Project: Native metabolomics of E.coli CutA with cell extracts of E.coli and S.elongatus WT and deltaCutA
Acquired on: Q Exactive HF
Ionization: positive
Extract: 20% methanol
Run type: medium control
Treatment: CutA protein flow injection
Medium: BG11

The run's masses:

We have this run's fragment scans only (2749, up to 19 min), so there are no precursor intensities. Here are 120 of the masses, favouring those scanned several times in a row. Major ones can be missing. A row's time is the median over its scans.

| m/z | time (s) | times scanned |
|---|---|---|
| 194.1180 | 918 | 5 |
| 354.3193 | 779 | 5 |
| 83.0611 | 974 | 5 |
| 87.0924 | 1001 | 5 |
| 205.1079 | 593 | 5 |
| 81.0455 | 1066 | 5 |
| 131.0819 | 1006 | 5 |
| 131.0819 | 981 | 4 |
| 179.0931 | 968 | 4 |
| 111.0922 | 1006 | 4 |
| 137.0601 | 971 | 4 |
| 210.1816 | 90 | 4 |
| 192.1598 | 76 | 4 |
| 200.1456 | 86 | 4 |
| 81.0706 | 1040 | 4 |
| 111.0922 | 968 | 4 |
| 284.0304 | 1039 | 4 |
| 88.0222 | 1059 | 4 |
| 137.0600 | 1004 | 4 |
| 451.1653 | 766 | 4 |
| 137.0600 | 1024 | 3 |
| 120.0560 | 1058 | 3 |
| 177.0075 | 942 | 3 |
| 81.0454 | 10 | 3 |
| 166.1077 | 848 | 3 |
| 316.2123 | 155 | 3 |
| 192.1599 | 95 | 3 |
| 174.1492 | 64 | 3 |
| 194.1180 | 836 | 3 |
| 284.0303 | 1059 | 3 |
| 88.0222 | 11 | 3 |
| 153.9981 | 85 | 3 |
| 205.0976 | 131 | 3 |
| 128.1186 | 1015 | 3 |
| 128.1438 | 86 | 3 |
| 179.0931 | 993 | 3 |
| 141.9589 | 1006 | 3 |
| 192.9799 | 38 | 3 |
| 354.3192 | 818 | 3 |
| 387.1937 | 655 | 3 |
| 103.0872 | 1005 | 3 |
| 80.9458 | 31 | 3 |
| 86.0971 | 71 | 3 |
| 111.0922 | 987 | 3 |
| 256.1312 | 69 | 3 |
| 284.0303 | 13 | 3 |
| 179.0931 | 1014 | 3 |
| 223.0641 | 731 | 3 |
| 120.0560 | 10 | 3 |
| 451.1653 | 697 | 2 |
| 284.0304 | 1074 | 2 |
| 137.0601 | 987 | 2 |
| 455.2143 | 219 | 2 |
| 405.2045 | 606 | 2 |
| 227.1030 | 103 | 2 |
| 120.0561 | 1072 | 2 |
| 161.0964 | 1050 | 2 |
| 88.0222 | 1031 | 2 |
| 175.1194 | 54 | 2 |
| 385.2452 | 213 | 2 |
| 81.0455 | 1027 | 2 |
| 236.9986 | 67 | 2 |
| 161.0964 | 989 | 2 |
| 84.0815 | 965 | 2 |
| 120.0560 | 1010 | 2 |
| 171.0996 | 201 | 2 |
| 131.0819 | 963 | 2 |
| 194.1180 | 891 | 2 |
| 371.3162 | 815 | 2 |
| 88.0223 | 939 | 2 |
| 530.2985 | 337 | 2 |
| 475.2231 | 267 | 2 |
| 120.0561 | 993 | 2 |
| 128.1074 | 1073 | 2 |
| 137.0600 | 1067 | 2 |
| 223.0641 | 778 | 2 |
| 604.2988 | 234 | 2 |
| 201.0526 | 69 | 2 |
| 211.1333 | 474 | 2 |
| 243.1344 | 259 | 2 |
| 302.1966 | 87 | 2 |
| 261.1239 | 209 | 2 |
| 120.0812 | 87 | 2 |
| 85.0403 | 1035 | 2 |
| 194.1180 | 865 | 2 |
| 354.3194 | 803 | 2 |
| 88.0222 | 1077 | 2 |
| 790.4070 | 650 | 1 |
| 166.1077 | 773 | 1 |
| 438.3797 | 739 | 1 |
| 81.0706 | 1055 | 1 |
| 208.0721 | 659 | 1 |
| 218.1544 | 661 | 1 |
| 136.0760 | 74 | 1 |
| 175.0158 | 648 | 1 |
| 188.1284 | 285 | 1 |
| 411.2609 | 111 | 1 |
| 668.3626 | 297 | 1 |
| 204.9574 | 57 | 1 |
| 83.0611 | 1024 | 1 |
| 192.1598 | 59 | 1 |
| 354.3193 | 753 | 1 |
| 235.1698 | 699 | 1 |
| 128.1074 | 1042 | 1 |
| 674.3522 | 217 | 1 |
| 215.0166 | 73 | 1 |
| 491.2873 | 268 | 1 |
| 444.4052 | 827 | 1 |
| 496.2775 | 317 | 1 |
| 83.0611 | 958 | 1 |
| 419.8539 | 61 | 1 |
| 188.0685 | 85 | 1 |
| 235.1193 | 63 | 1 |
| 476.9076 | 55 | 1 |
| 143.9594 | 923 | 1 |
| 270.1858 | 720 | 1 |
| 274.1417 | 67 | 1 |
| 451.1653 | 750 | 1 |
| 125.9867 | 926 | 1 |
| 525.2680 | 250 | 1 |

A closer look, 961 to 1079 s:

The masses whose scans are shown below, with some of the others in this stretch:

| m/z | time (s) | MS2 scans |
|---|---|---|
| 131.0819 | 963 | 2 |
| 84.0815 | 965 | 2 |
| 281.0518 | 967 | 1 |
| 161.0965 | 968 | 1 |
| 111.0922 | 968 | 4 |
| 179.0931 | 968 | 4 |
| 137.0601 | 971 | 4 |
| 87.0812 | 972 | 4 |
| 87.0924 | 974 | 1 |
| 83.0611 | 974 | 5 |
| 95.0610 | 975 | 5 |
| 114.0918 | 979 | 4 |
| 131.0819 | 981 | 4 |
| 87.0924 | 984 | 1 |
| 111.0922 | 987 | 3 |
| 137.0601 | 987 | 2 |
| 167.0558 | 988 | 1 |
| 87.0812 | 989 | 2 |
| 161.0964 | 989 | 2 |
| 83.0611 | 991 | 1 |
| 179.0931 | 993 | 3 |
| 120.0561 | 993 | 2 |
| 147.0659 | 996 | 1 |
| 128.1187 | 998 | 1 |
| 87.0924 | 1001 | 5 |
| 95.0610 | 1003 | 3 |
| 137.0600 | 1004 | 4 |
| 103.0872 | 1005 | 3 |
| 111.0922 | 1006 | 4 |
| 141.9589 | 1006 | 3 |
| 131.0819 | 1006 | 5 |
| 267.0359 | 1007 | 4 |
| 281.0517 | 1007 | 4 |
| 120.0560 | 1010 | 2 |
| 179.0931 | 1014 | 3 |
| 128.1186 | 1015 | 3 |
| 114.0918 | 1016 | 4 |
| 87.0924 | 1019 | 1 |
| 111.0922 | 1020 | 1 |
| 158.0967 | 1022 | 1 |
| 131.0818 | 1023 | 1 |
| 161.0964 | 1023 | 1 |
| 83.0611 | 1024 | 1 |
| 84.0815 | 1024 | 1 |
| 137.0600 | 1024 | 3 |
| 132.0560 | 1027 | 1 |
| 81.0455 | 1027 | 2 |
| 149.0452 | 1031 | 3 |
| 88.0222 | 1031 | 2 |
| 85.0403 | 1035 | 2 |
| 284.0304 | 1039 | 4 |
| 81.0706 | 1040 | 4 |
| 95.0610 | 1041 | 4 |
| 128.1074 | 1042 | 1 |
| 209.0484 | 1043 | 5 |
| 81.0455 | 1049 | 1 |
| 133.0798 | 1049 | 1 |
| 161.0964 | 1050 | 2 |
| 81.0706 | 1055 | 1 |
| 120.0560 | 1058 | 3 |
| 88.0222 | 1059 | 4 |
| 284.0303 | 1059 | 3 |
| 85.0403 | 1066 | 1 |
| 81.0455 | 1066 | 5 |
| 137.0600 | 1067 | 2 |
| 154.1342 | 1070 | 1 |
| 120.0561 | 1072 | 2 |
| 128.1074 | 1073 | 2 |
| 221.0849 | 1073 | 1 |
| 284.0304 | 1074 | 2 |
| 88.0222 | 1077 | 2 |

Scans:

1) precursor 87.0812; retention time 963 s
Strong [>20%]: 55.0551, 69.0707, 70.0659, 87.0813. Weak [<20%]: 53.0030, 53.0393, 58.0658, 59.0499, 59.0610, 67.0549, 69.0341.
Neutral losses: H2O to 69.0707, C2H4 to 59.0499, CH4O to 55.0551. Low-mass fragments fit 59.0610 C2H7N2+. No formula scored well. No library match.

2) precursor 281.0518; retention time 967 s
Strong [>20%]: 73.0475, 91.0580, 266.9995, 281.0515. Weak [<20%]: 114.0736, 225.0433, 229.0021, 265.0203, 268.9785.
Reads as siloxane background ion.

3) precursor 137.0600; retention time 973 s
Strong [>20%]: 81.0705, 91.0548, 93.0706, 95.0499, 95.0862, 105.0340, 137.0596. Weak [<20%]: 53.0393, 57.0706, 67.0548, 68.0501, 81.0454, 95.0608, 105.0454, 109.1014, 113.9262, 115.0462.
[M+H]+ of C8H8O2; best candidate, uncertain: Methyl benzoate, COC(=O)c1ccccc1. Likely class: Benzene and substituted derivatives.
Assigned peaks:
  53.0393 C4H5+ loss of C4H4O2
  67.0548 C5H7+ loss of C3H2O2
  81.0705 C6H9+ loss of C2O2
  91.0548 C7H7+ loss of CH2O2
  93.0706 C7H9+ loss of CO2
  95.0499 C6H7O+ loss of C2H2O
  105.0340 C7H5O+ loss of CH4O
  137.0596 C8H9O2+ (precursor)
Candidates for C8H8O2 [M+H]+, with the chance of each:
  Methyl benzoate, COC(=O)c1ccccc1 65%
  something else 35%

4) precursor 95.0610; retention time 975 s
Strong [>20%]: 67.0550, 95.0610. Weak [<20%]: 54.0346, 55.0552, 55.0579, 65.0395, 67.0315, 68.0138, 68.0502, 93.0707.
Neutral losses: HCN to 68.0502. No formula scored well. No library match.

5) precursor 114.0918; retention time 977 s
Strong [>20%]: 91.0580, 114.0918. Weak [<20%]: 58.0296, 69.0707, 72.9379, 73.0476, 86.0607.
The ion is C6H12NO+.

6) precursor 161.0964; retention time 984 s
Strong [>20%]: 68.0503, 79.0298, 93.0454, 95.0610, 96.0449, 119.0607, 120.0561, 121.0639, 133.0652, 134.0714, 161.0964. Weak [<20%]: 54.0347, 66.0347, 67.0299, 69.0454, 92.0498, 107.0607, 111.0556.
Best ion formula, uncertain: C11H13O+.

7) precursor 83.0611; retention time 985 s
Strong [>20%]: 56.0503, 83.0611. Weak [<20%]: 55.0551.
C4H7N2+; most likely C4H6N2 as [M+H]+. No structure assigned.
Assigned peaks:
  56.0503 C3H6N+ loss of HCN
  83.0611 C4H7N2+ (precursor)
Candidates for C4H6N2 [M+H]+, with the chance of each:
  Fomepizole, Cc1cn[nH]c1 23%
  4-methylimidazole, Cc1cnc[nH]1 6%
  1-Methylimidazole, Cn1ccnc1 5%
  2-Methylimidazole, Cc1ncc[nH]1 4%
  something else 62%

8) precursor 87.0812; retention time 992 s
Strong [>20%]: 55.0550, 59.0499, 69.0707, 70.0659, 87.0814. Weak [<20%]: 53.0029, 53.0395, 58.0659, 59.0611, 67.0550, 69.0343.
Neutral losses: H2O to 69.0707, C2H4 to 59.0499, CH4O to 55.0550. No formula scored well. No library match.

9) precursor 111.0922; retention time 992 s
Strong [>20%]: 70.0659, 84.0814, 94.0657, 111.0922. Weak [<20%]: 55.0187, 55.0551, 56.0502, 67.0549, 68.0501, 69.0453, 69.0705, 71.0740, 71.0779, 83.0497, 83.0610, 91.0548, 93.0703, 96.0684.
The ion is C6H11N2+.
Assigned peaks:
  55.0551 C4H7+ loss of C2H4N2
  56.0502 C3H6N+ loss of C3H5N
  67.0549 C5H7+ loss of CH4N2
  68.0501 C4H6N+ loss of C2H5N
  69.0453 C3H5N2+ loss of C3H6
  69.0705 C5H9+ loss of CH2N2
  70.0659 C4H8N+ loss of C2H3N
  83.0610 C4H7N2+ loss of C2H4
  84.0814 C5H10N+ loss of HCN
  94.0657 C6H8N+ loss of NH3
  111.0922 C6H11N2+ (precursor)

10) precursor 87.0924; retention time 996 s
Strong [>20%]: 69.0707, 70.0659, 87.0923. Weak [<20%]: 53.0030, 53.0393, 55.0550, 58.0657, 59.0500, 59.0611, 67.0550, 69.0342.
C4H11N2+; most likely C4H10N2 as [M+H]+. No structure assigned.

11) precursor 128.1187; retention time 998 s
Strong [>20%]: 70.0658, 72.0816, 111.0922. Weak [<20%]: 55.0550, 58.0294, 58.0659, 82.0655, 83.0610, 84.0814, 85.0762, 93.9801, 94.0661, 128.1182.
The ion is C6H14N3+.
Assigned peaks:
  55.0550 C4H7+ loss of C2H7N3
  58.0659 C3H8N+ loss of C3H6N2
  70.0658 C4H8N+ loss of C2H6N2
  72.0816 C4H10N+ loss of C2H4N2
  82.0655 C5H8N+ loss of CH6N2
  83.0610 C4H7N2+ loss of C2H7N
  84.0814 C5H10N+ loss of CH4N2
  85.0762 C4H9N2+ loss of C2H5N
  111.0922 C6H11N2+ loss of NH3
  128.1182 C6H14N3+ (precursor)
Candidates for C6H13N3 [M+H]+, with the chance of each:
  3-(3-aminopropylamino)propanenitrile, N#CCCNCCCN 25%
  (2-methyl-1,4,5,6-tetrahydropyrimidin-6-yl)methanamine, CC1=NCCC(CN)N1 5%
  something else 70%

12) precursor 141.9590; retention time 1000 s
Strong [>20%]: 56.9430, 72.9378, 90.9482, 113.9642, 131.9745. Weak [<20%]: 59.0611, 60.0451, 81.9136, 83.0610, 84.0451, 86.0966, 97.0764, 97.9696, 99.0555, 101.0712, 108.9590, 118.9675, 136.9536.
Reads as inorganic or metal-containing ion.

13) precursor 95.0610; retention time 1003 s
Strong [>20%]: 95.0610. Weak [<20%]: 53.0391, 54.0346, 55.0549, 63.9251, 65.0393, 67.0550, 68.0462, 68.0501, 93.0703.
Neutral losses: HCN to 68.0501. Low-mass fragments fit 68.0501 C4H6N+, 65.0393 C5H5+, 53.0391 C4H5+. No formula scored well. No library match.

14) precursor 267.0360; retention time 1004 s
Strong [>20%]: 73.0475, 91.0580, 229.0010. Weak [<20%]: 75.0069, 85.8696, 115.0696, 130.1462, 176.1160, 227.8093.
Reads as metal adduct ion. This scan alone may not settle the call.

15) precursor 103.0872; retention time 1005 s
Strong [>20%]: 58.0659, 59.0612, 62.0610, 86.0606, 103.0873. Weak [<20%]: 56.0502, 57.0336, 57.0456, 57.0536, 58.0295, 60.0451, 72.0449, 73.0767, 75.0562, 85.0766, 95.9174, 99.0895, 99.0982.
The ion is C4H11N2O+.
Assigned peaks:
  56.0502 C3H6N+ loss of CH5NO
  57.0336 C3H5O+ loss of CH6N2
  57.0456 C2H5N2+ loss of C2H6O
  58.0295 C2H4NO+ loss of C2H7N
  58.0659 C3H8N+ loss of CH3NO
  59.0612 C2H7N2+ loss of C2H4O
  60.0451 C2H6NO+ loss of C2H5N
  62.0610 C2H8NO+ loss of C2H3N
  72.0449 C3H6NO+ loss of CH5N
  73.0767 C3H9N2+ loss of CH2O
  75.0562 C2H7N2O+ loss of C2H4
  85.0766 C4H9N2+ loss of H2O
  86.0606 C4H8NO+ loss of NH3
  103.0873 C4H11N2O+ (precursor)

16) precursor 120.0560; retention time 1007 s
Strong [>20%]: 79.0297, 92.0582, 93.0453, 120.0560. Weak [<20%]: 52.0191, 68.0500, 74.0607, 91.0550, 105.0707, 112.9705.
The ion is C6H6N3+.
Assigned peaks:
  52.0191 C3H2N+ loss of C3H4N2
  79.0297 C4H3N2+ loss of C2H3N
  93.0453 C5H5N2+ loss of HCN
  120.0560 C6H6N3+ (precursor)

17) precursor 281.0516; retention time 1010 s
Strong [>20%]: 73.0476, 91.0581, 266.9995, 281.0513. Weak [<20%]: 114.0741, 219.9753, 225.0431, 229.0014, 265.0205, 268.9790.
Reads as siloxane background ion.

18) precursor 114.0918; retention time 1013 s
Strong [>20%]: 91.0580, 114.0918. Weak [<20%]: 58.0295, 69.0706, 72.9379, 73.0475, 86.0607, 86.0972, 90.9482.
The ion is C6H12NO+.

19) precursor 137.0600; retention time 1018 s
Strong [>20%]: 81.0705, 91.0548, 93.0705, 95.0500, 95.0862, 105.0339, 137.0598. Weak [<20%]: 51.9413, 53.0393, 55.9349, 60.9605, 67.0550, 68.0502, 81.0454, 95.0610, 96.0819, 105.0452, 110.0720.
[M+H]+ of C8H8O2; best candidate, uncertain: Methyl benzoate, COC(=O)c1ccccc1. Likely class: Benzene and substituted derivatives.
Assigned peaks:
  53.0393 C4H5+ loss of C4H4O2
  67.0550 C5H7+ loss of C3H2O2
  81.0705 C6H9+ loss of C2O2
  91.0548 C7H7+ loss of CH2O2
  93.0705 C7H9+ loss of CO2
  95.0500 C6H7O+ loss of C2H2O
  105.0339 C7H5O+ loss of CH4O
  137.0598 C8H9O2+ (precursor)
Candidates for C8H8O2 [M+H]+, with the chance of each:
  Methyl benzoate, COC(=O)c1ccccc1 65%
  something else 35%

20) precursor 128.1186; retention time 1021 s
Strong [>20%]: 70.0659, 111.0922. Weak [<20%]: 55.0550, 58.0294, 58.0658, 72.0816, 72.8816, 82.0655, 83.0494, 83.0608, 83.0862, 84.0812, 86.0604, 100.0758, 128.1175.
The ion is C6H14N3+.
Assigned peaks:
  55.0550 C4H7+ loss of C2H7N3
  58.0658 C3H8N+ loss of C3H6N2
  70.0659 C4H8N+ loss of C2H6N2
  72.0816 C4H10N+ loss of C2H4N2
  82.0655 C5H8N+ loss of CH6N2
  83.0608 C4H7N2+ loss of C2H7N
  84.0812 C5H10N+ loss of CH4N2
  111.0922 C6H11N2+ loss of NH3
  128.1175 C6H14N3+ (precursor)
Candidates for C6H13N3 [M+H]+, with the chance of each:
  3-(3-aminopropylamino)propanenitrile, N#CCCNCCCN 25%
  (2-methyl-1,4,5,6-tetrahydropyrimidin-6-yl)methanamine, CC1=NCCC(CN)N1 5%
  something else 70%

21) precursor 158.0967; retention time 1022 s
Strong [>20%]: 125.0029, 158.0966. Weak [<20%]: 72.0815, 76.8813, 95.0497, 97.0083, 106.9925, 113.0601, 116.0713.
No formula scored well. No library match.

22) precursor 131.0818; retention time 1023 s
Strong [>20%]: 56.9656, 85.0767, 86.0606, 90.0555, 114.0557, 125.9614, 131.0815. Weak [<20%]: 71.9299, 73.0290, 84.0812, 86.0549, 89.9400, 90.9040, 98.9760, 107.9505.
The ion is C5H11N2O2+.

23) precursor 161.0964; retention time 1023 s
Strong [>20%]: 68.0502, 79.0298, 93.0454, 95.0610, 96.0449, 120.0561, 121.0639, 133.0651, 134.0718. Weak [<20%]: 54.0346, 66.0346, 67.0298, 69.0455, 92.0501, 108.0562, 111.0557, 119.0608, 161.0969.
Best ion formula, uncertain: C11H13O+.

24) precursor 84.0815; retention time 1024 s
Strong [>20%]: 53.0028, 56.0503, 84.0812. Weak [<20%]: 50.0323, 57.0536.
The ion is C5H10N+.
Assigned peaks:
  56.0503 C3H6N+ loss of C2H4
  84.0812 C5H10N+ (precursor)
Candidates for C5H9N [M+H]+, with the chance of each:
  Pentanenitrile, CCCCC#N 16%
  2-methyl-3-methylideneazetidine, C=C1CNC1C 4%
  something else 80%

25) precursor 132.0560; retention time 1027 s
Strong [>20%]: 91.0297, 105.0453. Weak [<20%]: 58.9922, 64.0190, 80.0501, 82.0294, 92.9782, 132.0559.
The ion is C7H6N3+.
Assigned peaks:
  64.0190 C4H2N+ loss of C3H4N2
  91.0297 C5H3N2+ loss of C2H3N
  105.0453 C6H5N2+ loss of HCN
  132.0559 C7H6N3+ (precursor)

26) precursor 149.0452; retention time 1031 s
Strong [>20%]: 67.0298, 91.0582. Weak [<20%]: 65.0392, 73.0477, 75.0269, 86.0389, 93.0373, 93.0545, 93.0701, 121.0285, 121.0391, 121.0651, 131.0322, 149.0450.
Low-mass fragments fit 93.0545 C3H9O3+. No formula scored well. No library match.

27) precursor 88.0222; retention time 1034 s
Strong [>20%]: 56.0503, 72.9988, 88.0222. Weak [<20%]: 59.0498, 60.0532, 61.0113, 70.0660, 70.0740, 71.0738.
C3H6NS+; most likely C3H5NS as [M+H]+. No structure assigned.
Assigned peaks:
  56.0503 C3H6N+ loss of S
  61.0113 C2H5S+ loss of HCN
  88.0222 C3H6NS+ (precursor)
Candidates for C3H5NS [M+H]+, with the chance of each:
  Ethyl isothiocyanate, CCN=C=S 16%
  something else 84%

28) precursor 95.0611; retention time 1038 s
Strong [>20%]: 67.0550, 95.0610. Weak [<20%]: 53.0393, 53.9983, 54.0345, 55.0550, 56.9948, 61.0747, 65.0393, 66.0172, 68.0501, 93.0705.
Neutral losses: HCN to 68.0501. Low-mass fragments fit 68.0501 C4H6N+. No formula scored well. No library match.

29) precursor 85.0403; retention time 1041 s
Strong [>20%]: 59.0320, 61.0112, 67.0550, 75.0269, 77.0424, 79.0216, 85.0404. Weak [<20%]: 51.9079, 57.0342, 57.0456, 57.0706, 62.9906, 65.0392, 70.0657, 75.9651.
No formula scored well. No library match.

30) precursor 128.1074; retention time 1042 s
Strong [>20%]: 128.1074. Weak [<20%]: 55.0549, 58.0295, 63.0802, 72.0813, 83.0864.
The ion is C7H14NO+.
Assigned peaks:
  55.0549 C4H7+ loss of C3H7NO
  58.0295 C2H4NO+ loss of C5H10
  72.0813 C4H10N+ loss of C3H4O
  83.0864 C6H11+ loss of CH3NO
  128.1074 C7H14NO+ (precursor)

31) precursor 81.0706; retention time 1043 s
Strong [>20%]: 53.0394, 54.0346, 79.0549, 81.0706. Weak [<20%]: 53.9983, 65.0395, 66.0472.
Neutral losses: C2H4 to 53.0394. Low-mass fragments fit 79.0549 C6H7+. No formula scored well. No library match.

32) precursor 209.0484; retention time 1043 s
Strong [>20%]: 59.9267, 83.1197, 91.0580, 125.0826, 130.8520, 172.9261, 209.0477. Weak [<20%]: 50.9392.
Reads as siloxane background ion. This scan alone may not settle the call.

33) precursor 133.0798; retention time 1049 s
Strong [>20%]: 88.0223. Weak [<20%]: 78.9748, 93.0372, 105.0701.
C5H13N2S+; most likely C5H12N2S as [M+H]+. No structure assigned. Likely class: Thioureas.
Assigned peaks:
  88.0223 C3H6NS+ loss of C2H7N
Candidates for C5H12N2S [M+H]+, with the chance of each:
  Tetramethylthiourea, CN(C)C(=S)N(C)C 55%
  N,N'-Diethylthiourea, CCNC(=S)NCC 4%
  something else 41%

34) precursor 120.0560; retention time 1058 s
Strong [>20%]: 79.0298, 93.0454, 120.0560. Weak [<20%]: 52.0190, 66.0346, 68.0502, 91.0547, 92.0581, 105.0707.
The ion is C6H6N3+.
Assigned peaks:
  52.0190 C3H2N+ loss of C3H4N2
  66.0346 C4H4N+ loss of C2H2N2
  79.0298 C4H3N2+ loss of C2H3N
  93.0454 C5H5N2+ loss of HCN
  120.0560 C6H6N3+ (precursor)

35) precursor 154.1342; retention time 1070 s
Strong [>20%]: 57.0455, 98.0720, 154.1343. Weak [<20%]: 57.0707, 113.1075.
C8H16N3+; most likely C8H15N3 as [M+H]+. No structure assigned.
Assigned peaks:
  57.0455 C2H5N2+ loss of C6H11N
  57.0707 C4H9+ loss of C4H7N3
  98.0720 C4H8N3+ loss of C4H8
  113.1075 C6H13N2+ loss of C2H3N
  154.1343 C8H16N3+ (precursor)

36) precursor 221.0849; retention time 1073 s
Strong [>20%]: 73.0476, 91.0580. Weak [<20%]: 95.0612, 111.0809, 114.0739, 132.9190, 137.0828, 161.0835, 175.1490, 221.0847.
Reads as metal adduct ion.

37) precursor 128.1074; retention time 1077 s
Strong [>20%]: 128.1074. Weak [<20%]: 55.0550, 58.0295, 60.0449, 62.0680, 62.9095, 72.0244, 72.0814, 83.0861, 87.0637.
The ion is C7H14NO+.
Assigned peaks:
  55.0550 C4H7+ loss of C3H7NO
  58.0295 C2H4NO+ loss of C5H10
  60.0449 C2H6NO+ loss of C5H8
  72.0814 C4H10N+ loss of C3H4O
  83.0861 C6H11+ loss of CH3NO
  128.1074 C7H14NO+ (precursor)

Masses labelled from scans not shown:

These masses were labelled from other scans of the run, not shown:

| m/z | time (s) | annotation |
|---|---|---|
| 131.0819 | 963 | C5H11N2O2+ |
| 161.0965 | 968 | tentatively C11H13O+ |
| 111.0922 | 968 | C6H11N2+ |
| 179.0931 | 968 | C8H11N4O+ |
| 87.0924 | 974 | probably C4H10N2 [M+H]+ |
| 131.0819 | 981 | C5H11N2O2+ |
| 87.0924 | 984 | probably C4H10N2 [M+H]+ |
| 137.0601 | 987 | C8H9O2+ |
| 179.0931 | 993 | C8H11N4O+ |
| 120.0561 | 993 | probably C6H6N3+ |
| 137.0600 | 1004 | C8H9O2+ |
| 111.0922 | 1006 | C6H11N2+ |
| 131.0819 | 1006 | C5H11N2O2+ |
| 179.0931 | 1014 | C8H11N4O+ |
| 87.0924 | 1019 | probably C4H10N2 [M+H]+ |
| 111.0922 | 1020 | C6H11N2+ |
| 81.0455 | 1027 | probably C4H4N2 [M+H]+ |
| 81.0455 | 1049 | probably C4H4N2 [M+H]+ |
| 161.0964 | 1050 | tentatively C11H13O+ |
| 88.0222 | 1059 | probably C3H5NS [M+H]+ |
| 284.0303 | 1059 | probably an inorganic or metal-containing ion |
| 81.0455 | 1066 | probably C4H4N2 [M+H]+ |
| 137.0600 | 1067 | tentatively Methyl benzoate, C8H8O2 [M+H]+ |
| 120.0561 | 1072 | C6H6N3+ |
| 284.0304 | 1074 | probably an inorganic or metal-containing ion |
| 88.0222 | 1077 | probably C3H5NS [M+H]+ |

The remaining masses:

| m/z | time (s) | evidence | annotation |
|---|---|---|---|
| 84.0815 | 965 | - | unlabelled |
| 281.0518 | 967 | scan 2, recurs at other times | probably a siloxane background ion (perhaps background, or a peak's tail) |
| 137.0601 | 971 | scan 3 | tentatively Methyl benzoate, C8H8O2 [M+H]+ |
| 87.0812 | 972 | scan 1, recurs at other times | unlabelled (perhaps background, or a peak's tail) |
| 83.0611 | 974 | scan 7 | probably C4H6N2 [M+H]+ |
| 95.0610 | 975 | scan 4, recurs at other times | unlabelled (perhaps background, or a peak's tail) |
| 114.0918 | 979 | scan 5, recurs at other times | probably C6H12NO+ (perhaps background, or a peak's tail) |
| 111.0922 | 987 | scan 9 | C6H11N2+ |
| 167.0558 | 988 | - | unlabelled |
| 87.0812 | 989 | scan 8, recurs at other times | unlabelled (perhaps background, or a peak's tail) |
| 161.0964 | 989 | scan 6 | tentatively C11H13O+ |
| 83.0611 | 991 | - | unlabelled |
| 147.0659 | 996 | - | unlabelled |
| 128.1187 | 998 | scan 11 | C6H14N3+ |
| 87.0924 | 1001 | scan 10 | probably C4H10N2 [M+H]+ |
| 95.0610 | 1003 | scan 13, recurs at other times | unlabelled (perhaps background, or a peak's tail) |
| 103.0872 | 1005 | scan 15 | C4H11N2O+ |
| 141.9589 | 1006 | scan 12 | probably an inorganic or metal-containing ion |
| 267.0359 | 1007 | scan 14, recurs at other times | probably a metal adduct ion (perhaps background, or a peak's tail) |
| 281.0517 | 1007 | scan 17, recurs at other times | probably a siloxane background ion (perhaps background, or a peak's tail) |
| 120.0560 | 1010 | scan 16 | C6H6N3+ |
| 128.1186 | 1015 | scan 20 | C6H14N3+ |
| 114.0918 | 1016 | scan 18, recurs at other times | probably C6H12NO+ (perhaps background, or a peak's tail) |
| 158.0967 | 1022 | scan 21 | unlabelled |
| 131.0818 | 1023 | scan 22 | probably C5H11N2O2+ |
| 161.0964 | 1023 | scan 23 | tentatively C11H13O+ |
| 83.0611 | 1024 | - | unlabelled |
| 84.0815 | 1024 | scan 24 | C5H10N+ |
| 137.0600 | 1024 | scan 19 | tentatively Methyl benzoate, C8H8O2 [M+H]+ |
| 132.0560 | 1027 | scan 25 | C7H6N3+ |
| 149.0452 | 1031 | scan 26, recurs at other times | unlabelled (perhaps background, or a peak's tail) |
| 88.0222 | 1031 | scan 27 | probably C3H5NS [M+H]+ |
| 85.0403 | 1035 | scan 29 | unlabelled |
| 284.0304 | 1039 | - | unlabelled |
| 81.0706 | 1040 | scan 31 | unlabelled |
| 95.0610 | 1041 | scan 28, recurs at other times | unlabelled (perhaps background, or a peak's tail) |
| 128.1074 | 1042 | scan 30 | C7H14NO+ |
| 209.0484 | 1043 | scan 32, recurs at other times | probably a siloxane background ion (perhaps background, or a peak's tail) |
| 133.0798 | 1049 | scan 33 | probably C5H12N2S [M+H]+ |
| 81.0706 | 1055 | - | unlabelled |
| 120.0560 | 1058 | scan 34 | C6H6N3+ |
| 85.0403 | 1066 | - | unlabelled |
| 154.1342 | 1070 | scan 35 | probably C8H15N3 [M+H]+ |
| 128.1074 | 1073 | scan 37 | C7H14NO+ |
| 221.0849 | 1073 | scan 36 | probably a metal adduct ion |